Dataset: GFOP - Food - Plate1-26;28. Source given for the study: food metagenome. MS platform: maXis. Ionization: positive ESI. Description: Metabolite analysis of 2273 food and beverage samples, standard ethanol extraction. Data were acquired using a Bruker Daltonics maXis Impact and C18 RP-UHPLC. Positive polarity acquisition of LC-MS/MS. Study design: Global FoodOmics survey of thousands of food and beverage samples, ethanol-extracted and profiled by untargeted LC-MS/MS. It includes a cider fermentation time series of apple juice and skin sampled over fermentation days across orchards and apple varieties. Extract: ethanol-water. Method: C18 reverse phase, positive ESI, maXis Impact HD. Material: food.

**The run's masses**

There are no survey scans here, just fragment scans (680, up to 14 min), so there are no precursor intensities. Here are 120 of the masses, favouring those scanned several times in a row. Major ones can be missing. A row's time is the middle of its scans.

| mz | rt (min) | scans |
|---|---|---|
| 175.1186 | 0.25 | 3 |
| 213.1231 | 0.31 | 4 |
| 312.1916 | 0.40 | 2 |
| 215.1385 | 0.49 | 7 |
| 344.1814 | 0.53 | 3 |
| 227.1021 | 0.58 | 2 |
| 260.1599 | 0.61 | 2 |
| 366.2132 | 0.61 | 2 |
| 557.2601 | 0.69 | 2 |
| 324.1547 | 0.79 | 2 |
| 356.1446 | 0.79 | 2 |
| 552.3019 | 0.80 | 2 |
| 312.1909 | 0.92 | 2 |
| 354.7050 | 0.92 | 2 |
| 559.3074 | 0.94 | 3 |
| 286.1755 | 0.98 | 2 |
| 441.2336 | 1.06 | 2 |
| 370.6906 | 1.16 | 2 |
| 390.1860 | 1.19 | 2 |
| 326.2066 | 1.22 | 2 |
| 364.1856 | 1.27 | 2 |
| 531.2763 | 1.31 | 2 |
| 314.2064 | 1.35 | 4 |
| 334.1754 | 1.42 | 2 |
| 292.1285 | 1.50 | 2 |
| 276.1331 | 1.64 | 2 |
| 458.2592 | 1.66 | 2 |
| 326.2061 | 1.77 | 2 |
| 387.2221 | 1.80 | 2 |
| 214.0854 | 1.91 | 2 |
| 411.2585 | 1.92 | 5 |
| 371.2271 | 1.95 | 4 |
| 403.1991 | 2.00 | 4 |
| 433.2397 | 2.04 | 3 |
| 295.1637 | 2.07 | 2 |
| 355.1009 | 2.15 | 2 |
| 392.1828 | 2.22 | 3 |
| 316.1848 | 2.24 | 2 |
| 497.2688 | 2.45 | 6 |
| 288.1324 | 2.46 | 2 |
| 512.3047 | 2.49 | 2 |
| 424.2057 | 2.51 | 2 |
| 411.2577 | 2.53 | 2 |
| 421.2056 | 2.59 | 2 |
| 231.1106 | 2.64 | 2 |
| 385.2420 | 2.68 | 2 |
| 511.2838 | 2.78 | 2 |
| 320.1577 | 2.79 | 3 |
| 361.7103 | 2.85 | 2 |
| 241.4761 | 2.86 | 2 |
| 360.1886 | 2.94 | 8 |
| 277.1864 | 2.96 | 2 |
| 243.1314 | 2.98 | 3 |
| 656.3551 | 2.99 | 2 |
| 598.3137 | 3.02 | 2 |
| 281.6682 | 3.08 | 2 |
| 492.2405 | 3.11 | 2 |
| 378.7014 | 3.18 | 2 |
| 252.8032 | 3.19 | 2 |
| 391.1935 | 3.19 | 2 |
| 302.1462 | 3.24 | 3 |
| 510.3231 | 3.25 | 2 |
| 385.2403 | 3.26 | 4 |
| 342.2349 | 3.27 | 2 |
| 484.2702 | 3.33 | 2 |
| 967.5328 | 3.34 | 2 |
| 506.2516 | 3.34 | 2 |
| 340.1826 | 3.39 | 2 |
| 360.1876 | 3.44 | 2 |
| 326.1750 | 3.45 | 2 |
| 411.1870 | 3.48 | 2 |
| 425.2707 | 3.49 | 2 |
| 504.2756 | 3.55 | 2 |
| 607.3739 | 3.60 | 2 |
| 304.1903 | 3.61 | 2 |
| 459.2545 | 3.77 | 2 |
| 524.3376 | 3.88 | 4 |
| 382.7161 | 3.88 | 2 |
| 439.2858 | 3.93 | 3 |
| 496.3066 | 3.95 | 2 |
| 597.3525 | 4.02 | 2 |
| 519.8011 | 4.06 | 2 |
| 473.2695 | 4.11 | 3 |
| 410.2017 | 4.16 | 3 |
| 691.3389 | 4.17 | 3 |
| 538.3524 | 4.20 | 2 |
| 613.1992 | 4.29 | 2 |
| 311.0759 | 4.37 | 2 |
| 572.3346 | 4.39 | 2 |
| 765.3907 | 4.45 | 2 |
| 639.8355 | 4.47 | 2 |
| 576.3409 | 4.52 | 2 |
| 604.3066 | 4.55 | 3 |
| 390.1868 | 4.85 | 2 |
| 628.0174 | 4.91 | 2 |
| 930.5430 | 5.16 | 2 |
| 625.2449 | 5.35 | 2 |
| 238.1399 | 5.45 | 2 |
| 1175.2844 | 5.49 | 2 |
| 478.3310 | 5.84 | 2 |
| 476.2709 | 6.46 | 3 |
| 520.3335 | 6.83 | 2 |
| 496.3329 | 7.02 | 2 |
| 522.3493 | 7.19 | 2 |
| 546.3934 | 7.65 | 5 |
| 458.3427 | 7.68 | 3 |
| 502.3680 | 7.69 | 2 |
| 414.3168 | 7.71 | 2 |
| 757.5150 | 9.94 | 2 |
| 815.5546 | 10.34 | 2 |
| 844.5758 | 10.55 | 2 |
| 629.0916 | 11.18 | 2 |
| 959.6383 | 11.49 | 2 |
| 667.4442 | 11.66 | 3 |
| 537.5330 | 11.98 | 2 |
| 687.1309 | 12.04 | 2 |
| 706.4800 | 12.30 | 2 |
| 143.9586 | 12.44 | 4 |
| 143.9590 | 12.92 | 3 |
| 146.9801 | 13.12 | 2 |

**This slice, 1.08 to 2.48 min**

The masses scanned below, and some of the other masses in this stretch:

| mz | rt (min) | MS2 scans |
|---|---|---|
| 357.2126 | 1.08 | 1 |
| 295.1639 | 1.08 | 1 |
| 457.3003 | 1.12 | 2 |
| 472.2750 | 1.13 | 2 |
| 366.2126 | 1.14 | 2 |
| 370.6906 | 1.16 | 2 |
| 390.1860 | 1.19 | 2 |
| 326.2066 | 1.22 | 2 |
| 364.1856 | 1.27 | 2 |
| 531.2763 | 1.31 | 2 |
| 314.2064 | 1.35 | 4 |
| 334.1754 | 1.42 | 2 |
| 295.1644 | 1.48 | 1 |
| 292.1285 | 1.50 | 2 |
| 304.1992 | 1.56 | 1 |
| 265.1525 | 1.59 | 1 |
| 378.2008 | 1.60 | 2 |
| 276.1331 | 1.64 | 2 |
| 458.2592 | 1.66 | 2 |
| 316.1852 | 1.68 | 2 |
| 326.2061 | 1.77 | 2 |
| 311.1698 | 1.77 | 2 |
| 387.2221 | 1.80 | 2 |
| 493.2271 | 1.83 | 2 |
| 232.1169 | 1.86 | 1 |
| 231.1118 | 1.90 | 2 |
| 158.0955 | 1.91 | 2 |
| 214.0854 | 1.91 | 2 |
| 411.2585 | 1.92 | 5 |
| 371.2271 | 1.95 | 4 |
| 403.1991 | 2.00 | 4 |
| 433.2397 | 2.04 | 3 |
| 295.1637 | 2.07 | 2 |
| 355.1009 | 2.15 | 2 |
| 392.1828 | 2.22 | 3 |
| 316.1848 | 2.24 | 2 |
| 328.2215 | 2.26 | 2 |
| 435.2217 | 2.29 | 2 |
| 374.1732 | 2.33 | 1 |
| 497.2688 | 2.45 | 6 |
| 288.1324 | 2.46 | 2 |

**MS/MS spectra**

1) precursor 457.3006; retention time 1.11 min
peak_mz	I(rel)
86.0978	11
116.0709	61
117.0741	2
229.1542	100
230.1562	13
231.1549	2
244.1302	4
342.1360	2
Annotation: Assigned ions: 229.1542 C11H21N2O3+, 116.0709 C5H10NO2+. The ion is C22H41N4O6+.

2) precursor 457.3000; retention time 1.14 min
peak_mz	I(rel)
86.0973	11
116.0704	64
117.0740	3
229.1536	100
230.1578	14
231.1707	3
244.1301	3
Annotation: The ion is C22H41N4O6+. Class: Carboxylic acids and derivatives.

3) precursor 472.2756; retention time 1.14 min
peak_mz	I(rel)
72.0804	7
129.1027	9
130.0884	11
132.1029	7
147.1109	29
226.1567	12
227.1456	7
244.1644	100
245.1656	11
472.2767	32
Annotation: Fragment formulas: 244.1644 C11H22N3O3+, 226.1567 C16H20N+. The ion is C21H38N5O7+.

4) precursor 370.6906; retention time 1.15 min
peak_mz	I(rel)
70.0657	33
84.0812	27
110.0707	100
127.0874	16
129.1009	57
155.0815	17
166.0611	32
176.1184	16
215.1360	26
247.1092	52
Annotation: Small ions: 84.0812 C5H10N+, 70.0657 C4H8N+.

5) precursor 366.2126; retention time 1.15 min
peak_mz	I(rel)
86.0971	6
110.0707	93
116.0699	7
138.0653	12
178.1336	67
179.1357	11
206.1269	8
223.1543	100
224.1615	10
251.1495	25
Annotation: C17H28N5O4+; most likely C17H27N5O4 as [M+H]+. No structure assigned.
Chance of each structure for C17H27N5O4 [M+H]+: CC(C)CC(NC(=O)C(N)Cc1cnc[nH]1)C(=O)N1CCCC1C(=O)O 44%; CCC(C)C(NC(=O)C(N)Cc1cnc[nH]1)C(=O)N1CCCC1C(=O)O 16%; other 40%

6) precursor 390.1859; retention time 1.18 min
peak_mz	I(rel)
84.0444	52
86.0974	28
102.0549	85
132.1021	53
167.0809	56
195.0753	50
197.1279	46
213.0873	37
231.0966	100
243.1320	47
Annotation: Fragment formulas: 231.0966 C9H15N2O5+, 195.0753 C9H11N2O3+, 167.0809 C8H11N2O2+, 132.1021 C6H14NO2+, 102.0549 C4H8NO2+, 84.0444 C4H6NO+. [M+H]+ of C16H27N3O8; a weak lead is Glu-Glu-Ile, CCC(C)C(NC(=O)C(CCC(=O)O)NC(=O)C(N)CCC(=O)O)C(=O)O or something close to it.

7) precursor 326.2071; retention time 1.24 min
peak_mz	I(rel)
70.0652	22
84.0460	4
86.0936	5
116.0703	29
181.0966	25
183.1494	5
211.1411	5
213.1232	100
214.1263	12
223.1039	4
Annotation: Assigned ions: 213.1232 C10H17N2O3+, 183.1494 C10H19N2O+, 181.0966 C9H13N2O2+, 116.0703 C5H10NO2+, 70.0652 C4H8N+. [M+H]+ of C16H27N3O4; a weak lead is Ile-Pro-Pro, CCC(C)C(N)C(=O)N1CCCC1C(=O)N1CCCC1C(=O)O or something close to it. Class: Polypeptides.
Chance of each structure for C16H27N3O4 [M+H]+: Ile-Pro-Pro, CCC(C)C(N)C(=O)N1CCCC1C(=O)N1CCCC1C(=O)O 34%; Leu-Pro-Pro, CC(C)CC(N)C(=O)N1CCCC1C(=O)N1CCCC1C(=O)O 30%; other 36%

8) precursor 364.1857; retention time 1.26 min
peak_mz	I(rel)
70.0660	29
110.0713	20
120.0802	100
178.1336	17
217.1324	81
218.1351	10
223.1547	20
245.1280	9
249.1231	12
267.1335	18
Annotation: [M+H]+ of C18H25N3O5; a weak lead is Pro-Phe-Thr, CC(O)C(NC(=O)C(Cc1ccccc1)NC(=O)C1CCCN1)C(=O)O or something close to it.
Chance of each structure for C18H25N3O5 [M+H]+: Pro-Phe-Thr, CC(O)C(NC(=O)C(Cc1ccccc1)NC(=O)C1CCCN1)C(=O)O 38%; other 62%

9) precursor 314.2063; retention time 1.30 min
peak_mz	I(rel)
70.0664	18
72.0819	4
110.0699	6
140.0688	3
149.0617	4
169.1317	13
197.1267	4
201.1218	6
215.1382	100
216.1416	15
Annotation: [M+H]+ of C15H27N3O4; a weak lead is Val-Pro-Val, CC(C)C(N)C(=O)N1CCCC1C(=O)NC(C(=O)O)C(C)C or something close to it.

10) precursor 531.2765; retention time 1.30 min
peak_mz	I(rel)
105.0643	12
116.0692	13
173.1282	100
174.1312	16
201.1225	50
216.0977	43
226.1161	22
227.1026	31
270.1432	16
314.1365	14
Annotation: Small ions: 116.0692 C5H10NO2+, 105.0643 C3H9N2O2+.

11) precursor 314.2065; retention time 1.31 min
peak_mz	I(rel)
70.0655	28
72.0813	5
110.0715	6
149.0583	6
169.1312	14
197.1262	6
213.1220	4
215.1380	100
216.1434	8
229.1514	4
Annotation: C15H28N3O4+; most likely C15H27N3O4 as [M+H]+. No structure assigned.
Chance of each structure for C15H27N3O4 [M+H]+: Val-Pro-Val, CC(C)C(N)C(=O)N1CCCC1C(=O)NC(C(=O)O)C(C)C 22%; Pro-Val-Val, CC(C)C(NC(=O)C(NC(=O)C1CCCN1)C(C)C)C(=O)O 6%; other 72%

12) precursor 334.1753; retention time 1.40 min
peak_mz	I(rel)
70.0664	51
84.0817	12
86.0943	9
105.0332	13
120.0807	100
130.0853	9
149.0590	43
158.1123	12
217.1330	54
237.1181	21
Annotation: [M+H]+ of C17H23N3O4; a weak lead is Pro-Phe-Ala, CC(NC(=O)C(Cc1ccccc1)NC(=O)C1CCCN1)C(=O)O or something close to it.
Chance of each structure for C17H23N3O4 [M+H]+: Pro-Phe-Ala, CC(NC(=O)C(Cc1ccccc1)NC(=O)C1CCCN1)C(=O)O 39%; other 61%

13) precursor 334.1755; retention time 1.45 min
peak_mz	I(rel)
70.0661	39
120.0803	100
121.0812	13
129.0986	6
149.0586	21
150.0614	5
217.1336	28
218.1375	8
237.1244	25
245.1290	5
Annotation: [M+H]+ of C17H23N3O4; a weak lead is Pro-Phe-Ala, CC(NC(=O)C(Cc1ccccc1)NC(=O)C1CCCN1)C(=O)O or something close to it.
Chance of each structure for C17H23N3O4 [M+H]+: Pro-Phe-Ala, CC(NC(=O)C(Cc1ccccc1)NC(=O)C1CCCN1)C(=O)O 39%; other 61%

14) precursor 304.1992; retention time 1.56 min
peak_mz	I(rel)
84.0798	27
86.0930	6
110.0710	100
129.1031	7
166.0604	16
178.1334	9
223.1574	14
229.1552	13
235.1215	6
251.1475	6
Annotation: Small ions: 129.1031 C6H13N2O+, 84.0798 C5H10N+. Formula candidates: C17H26N3O2+, score 0.16.

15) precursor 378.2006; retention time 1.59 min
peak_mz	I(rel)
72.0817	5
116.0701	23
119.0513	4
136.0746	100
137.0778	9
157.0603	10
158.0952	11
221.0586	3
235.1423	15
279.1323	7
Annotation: Assigned ions: 235.1423 C13H19N2O2+, 136.0746 C8H10NO+, 116.0701 C5H10NO2+. [M+H]+ of C19H27N3O5; probably Tyr-Val-Pro, CC(C)C(NC(=O)C(N)Cc1ccc(O)cc1)C(=O)N1CCCC1C(=O)O or a near isomer.

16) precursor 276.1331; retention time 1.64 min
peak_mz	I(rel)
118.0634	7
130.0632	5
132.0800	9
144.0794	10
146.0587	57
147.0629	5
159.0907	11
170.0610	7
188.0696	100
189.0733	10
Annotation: Assigned ions: 188.0696 C11H10NO2+, 159.0907 C10H11N2+, 146.0587 C9H8NO+, 144.0794 C10H10N+, 132.0800 C9H10N+. [M+H]+ of C14H17N3O3; probably Alanyl-tryptophan, CC(N)C(=O)NC(Cc1c[nH]c2ccccc12)C(=O)O or a near isomer. Class: Carboxylic acids and derivatives.

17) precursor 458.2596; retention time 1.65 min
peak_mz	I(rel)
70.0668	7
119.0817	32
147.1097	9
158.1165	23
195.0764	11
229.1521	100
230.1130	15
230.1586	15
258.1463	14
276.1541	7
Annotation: C20H36N5O7+; most likely C20H35N5O7 as [M+H]+. No structure assigned.
Chance of each structure for C20H35N5O7 [M+H]+: CCC(C)C(NC(=O)C1CCCN1C(=O)C(CCC(N)=O)NC(=O)C(N)C(C)O)C(=O)O (in silico) 7%; CC(C)CC(NC(=O)C1CCCN1C(=O)C(CCC(N)=O)NC(=O)C(N)C(C)O)C(=O)O (in silico) 4%; other 89%

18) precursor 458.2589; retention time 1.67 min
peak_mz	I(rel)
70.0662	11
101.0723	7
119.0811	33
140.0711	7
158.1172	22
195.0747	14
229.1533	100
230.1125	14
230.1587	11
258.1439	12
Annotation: C20H36N5O7+; most likely C20H35N5O7 as [M+H]+. No structure assigned.
Chance of each structure for C20H35N5O7 [M+H]+: CCC(C)C(NC(=O)C1CCCN1C(=O)C(CCC(N)=O)NC(=O)C(N)C(C)O)C(=O)O (in silico) 7%; CC(C)CC(NC(=O)C1CCCN1C(=O)C(CCC(N)=O)NC(=O)C(N)C(C)O)C(=O)O (in silico) 4%; other 89%

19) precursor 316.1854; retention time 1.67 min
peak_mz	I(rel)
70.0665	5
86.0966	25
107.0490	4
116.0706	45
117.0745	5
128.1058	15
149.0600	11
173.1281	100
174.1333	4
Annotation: C14H26N3O5+; most likely C14H25N3O5 as [M+H]+. No structure assigned. Class: Carboxylic acids and derivatives.
Chance of each structure for C14H25N3O5 [M+H]+: Ser-Ile-Pro, CCC(C)C(NC(=O)C(N)CO)C(=O)N1CCCC1C(=O)O 22%; Ser-Leu-Pro, CC(C)CC(NC(=O)C(N)CO)C(=O)N1CCCC1C(=O)O 17%; other 61%

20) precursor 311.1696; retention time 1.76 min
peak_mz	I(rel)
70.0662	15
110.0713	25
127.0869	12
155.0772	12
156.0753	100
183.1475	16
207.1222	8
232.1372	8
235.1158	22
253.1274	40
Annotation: Assigned ions: 253.1274 C11H17N4O3+, 207.1222 C10H15N4O+, 183.1475 C10H19N2O+, 156.0753 C6H10N3O2+, 127.0869 C6H11N2O+, 110.0713 C5H8N3+. C14H23N4O4+; most likely C14H22N4O4 as [M+H]+. No structure assigned.

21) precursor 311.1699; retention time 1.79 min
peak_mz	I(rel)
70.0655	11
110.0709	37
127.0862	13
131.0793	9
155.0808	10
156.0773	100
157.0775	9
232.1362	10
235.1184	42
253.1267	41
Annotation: C14H23N4O4+; most likely C14H22N4O4 as [M+H]+. No structure assigned.

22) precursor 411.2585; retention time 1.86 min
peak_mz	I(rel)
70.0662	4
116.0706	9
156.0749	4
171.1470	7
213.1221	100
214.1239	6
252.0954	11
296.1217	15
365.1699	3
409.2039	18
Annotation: [M+H]+ of C20H34N4O5; a weak lead is CC(C)C(N)C(=O)NC(C(=O)N1CCCC1C(=O)N1CCCC1C(=O)O)C(C)C or something close to it. Class: Polypeptides.

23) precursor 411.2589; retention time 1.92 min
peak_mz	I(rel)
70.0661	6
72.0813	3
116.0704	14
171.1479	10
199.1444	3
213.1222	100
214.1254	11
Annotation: [M+H]+ of C20H34N4O5; probably CC(C)C(N)C(=O)NC(C(=O)N1CCCC1C(=O)N1CCCC1C(=O)O)C(C)C or a near isomer.

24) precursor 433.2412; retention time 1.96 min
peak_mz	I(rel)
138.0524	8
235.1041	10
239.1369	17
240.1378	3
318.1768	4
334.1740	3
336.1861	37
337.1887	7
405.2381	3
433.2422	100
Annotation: [M+Na]+ of C20H34N4O5; a weak lead is CC(C)C(N)C(=O)NC(C(=O)N1CCCC1C(=O)N1CCCC1C(=O)O)C(C)C or something close to it.

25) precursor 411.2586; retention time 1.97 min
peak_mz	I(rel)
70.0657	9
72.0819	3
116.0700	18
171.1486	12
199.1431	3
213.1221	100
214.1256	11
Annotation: Fragments: 213.1221 C10H17N2O3+, 116.0700 C5H10NO2+. [M+H]+ of C20H34N4O5; probably CC(C)C(N)C(=O)NC(C(=O)N1CCCC1C(=O)N1CCCC1C(=O)O)C(C)C or a near isomer. Class: Polypeptides.

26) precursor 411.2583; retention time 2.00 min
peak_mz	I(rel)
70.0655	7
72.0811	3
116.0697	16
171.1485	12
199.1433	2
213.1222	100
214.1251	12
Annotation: [M+H]+ of C20H34N4O5; probably CC(C)C(N)C(=O)NC(C(=O)N1CCCC1C(=O)N1CCCC1C(=O)O)C(C)C or a near isomer.

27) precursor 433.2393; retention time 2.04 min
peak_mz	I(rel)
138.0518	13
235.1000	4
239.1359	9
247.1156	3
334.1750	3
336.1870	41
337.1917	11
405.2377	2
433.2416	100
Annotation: [M+Na]+ of C20H34N4O5; a weak lead is CC(C)C(N)C(=O)NC(C(=O)N1CCCC1C(=O)N1CCCC1C(=O)O)C(C)C or something close to it.

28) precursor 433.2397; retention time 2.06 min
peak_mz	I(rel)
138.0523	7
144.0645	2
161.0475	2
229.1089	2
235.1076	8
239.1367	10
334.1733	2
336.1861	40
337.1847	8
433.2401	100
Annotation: [M+Na]+ of C20H34N4O5; a weak lead is CC(C)C(N)C(=O)NC(C(=O)N1CCCC1C(=O)N1CCCC1C(=O)O)C(C)C or something close to it.

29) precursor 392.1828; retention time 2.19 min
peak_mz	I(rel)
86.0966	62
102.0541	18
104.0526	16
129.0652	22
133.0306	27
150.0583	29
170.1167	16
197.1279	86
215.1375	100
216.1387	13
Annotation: [M+H]+ of C16H29N3O6S; a weak lead is Ile-Glu-Met, CCC(C)C(N)C(=O)NC(CCC(=O)O)C(=O)NC(CCSC)C(=O)O or something close to it. Class: Polypeptides.

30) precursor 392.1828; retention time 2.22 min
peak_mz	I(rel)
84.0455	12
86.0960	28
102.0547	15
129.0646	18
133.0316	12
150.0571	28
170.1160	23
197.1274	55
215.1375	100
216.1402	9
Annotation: Fragment formulas: 215.1375 C10H19N2O3+, 197.1274 C10H17N2O2+, 150.0571 C5H12NO2S+. [M+H]+ of C16H29N3O6S; a weak lead is Ile-Glu-Met, CCC(C)C(N)C(=O)NC(CCC(=O)O)C(=O)NC(CCSC)C(=O)O or something close to it.

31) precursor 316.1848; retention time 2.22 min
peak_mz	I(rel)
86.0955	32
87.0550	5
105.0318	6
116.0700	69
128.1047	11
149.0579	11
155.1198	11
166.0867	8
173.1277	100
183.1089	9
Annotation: C14H26N3O5+; most likely C14H25N3O5 as [M+H]+. No structure assigned.
Chance of each structure for C14H25N3O5 [M+H]+: Ser-Ile-Pro, CCC(C)C(NC(=O)C(N)CO)C(=O)N1CCCC1C(=O)O 6%; Ser-Leu-Pro, CC(C)CC(NC(=O)C(N)CO)C(=O)N1CCCC1C(=O)O 4%; other 90%

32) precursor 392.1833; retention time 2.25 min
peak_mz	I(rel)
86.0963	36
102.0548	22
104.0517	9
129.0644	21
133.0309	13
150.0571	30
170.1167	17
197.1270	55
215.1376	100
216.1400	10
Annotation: [M+H]+ of C16H29N3O6S; a weak lead is Ile-Glu-Met, CCC(C)C(N)C(=O)NC(CCC(=O)O)C(=O)NC(CCSC)C(=O)O or something close to it.

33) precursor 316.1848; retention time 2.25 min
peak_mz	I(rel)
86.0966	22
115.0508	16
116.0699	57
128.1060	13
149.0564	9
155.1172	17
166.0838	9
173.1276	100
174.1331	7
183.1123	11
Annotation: Assigned product ions: 173.1276 C8H17N2O2+, 155.1172 C8H15N2O+, 116.0699 C5H10NO2+, 86.0966 C5H12N+. C14H26N3O5+; most likely C14H25N3O5 as [M+H]+. No structure assigned.
Chance of each structure for C14H25N3O5 [M+H]+: Ser-Ile-Pro, CCC(C)C(NC(=O)C(N)CO)C(=O)N1CCCC1C(=O)O 6%; Ser-Leu-Pro, CC(C)CC(NC(=O)C(N)CO)C(=O)N1CCCC1C(=O)O 4%; other 90%

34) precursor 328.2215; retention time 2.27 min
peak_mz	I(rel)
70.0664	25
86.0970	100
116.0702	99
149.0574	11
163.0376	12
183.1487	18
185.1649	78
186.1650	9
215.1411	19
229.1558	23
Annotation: C16H30N3O4+; most likely C16H29N3O4 as [M+H]+. No structure assigned.
Chance of each structure for C16H29N3O4 [M+H]+: Ile-Val-Pro, CCC(C)C(N)C(=O)NC(C(=O)N1CCCC1C(=O)O)C(C)C 10%; Val-Ile-Pro, CCC(C)C(NC(=O)C(N)C(C)C)C(=O)N1CCCC1C(=O)O 8%; Leu-Val-Pro, CC(C)CC(N)C(=O)NC(C(=O)N1CCCC1C(=O)O)C(C)C 6%; Val-Leu-Pro, CC(C)CC(NC(=O)C(N)C(C)C)C(=O)N1CCCC1C(=O)O 4%; other 72%

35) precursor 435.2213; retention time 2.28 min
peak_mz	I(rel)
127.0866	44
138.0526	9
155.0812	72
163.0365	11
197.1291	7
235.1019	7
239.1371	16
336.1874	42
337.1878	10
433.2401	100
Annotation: C21H31N4O6+; most likely C21H30N4O6 as [M+H]+. No structure assigned.

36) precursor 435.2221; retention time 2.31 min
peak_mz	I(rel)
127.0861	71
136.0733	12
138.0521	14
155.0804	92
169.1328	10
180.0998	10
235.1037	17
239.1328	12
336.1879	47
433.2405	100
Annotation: Assigned product ions: 239.1328 C7H19N4O5+, 235.1037 C7H15N4O5+, 169.1328 C9H17N2O+, 155.0804 C7H11N2O2+, 127.0861 C6H11N2O+. C21H31N4O6+; most likely C21H30N4O6 as [M+H]+. No structure assigned.
Chance of each structure for C21H30N4O6 [M+H]+: CC(C)C(NC(=O)C1CCCN1C(=O)CN)C(=O)NC(Cc1ccc(O)cc1)C(=O)O (in silico) 18%; CC(C)C(NC(=O)CNC(=O)C1CCCN1)C(=O)NC(Cc1ccc(O)cc1)C(=O)O 4%; other 78%

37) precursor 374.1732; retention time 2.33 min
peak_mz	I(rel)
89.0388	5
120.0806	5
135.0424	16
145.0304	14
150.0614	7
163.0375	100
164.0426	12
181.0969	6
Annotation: Formula candidates: C16H28N3O5S+, score 0.10.

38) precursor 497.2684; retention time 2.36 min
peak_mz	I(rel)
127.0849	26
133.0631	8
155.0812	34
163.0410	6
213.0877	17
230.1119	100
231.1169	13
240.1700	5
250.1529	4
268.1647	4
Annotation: [M+H]+ of C22H36N6O7; a weak lead is CCC(C)C(NC(=O)C1CCCN1C(=O)CN)C(=O)N1CCCC1C(=O)NC(CC(N)=O)C(=O)O or something close to it. Class: Polypeptides.

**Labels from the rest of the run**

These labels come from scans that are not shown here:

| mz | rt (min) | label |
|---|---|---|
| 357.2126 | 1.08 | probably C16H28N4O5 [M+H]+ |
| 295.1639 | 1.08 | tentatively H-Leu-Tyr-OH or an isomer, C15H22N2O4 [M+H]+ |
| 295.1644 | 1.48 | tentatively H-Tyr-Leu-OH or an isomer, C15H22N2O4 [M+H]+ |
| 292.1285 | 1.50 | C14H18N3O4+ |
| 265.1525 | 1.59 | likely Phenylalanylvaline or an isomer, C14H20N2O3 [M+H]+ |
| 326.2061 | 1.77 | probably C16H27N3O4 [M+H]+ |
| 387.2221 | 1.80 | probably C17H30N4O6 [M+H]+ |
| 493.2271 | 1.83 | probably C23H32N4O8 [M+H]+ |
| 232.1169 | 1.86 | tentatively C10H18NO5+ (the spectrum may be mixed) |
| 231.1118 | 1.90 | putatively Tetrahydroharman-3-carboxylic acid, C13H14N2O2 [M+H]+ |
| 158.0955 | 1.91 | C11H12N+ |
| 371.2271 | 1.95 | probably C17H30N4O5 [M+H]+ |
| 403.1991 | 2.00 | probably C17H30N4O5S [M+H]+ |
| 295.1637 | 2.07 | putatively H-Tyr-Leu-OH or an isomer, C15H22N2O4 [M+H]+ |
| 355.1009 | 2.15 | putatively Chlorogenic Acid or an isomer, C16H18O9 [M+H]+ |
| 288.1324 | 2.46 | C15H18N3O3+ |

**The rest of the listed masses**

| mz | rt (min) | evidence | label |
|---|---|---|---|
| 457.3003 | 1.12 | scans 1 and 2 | C22H41N4O6+ |
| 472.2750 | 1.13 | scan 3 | C21H38N5O7+ |
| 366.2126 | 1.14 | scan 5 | probably C17H27N5O4 [M+H]+ |
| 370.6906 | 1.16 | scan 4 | unknown |
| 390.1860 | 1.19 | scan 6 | tentatively Glu-Glu-Ile or an isomer, C16H27N3O8 [M+H]+ |
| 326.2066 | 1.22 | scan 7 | tentatively Ile-Pro-Pro or an isomer, C16H27N3O4 [M+H]+ |
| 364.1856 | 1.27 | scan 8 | tentatively Pro-Phe-Thr or an isomer, C18H25N3O5 [M+H]+ |
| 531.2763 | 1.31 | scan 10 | unknown |
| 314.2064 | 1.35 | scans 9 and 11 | tentatively Val-Pro-Val or an isomer, C15H27N3O4 [M+H]+ |
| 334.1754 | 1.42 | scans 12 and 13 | tentatively Pro-Phe-Ala or an isomer, C17H23N3O4 [M+H]+ |
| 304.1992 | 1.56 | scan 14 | unknown |
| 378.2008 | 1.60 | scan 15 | likely Tyr-Val-Pro or an isomer, C19H27N3O5 [M+H]+ |
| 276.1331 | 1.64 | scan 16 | likely Alanyl-tryptophan or an isomer, C14H17N3O3 [M+H]+ |
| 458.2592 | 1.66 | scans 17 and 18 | probably C20H35N5O7 [M+H]+ |
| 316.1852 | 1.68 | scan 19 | probably C14H25N3O5 [M+H]+ |
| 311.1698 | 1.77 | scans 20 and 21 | probably C14H22N4O4 [M+H]+ |
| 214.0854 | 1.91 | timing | probably [M+H-NH3]+ of the molecule that gives 231.1118 (putatively Tetrahydroharman-3-carboxylic acid) |
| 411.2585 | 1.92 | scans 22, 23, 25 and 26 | likely CC(C)C(N)C(=O)NC(C(=O)N1CCCC1C(=O)N1CCCC1C(=O)O)C(C)C or an isomer, C20H34N4O5 [M+H]+ |
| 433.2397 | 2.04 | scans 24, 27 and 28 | tentatively CC(C)C(N)C(=O)NC(C(=O)N1CCCC1C(=O)N1CCCC1C(=O)O)C(C)C or an isomer, C20H34N4O5 [M+Na]+ |
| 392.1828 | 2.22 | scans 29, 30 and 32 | tentatively Ile-Glu-Met or an isomer, C16H29N3O6S [M+H]+ |
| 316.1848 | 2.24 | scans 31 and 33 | probably C14H25N3O5 [M+H]+ |
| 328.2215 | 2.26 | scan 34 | probably C16H29N3O4 [M+H]+ |
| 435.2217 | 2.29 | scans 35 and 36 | probably C21H30N4O6 [M+H]+ |
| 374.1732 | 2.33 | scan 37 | unknown |
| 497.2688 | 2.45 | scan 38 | tentatively CCC(C)C(NC(=O)C1CCCN1C(=O)CN)C(=O)N1CCCC1C(=O)NC(CC(N)=O)C(=O)O or an isomer, C22H36N6O7 [M+H]+ |

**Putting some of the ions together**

- At 1.90 min, 2 masses probably come from one molecule, putatively Tetrahydroharman-3-carboxylic acid (C13H14N2O2): 231.1118 [M+H]+ and 214.0854 [M+H-NH3]+.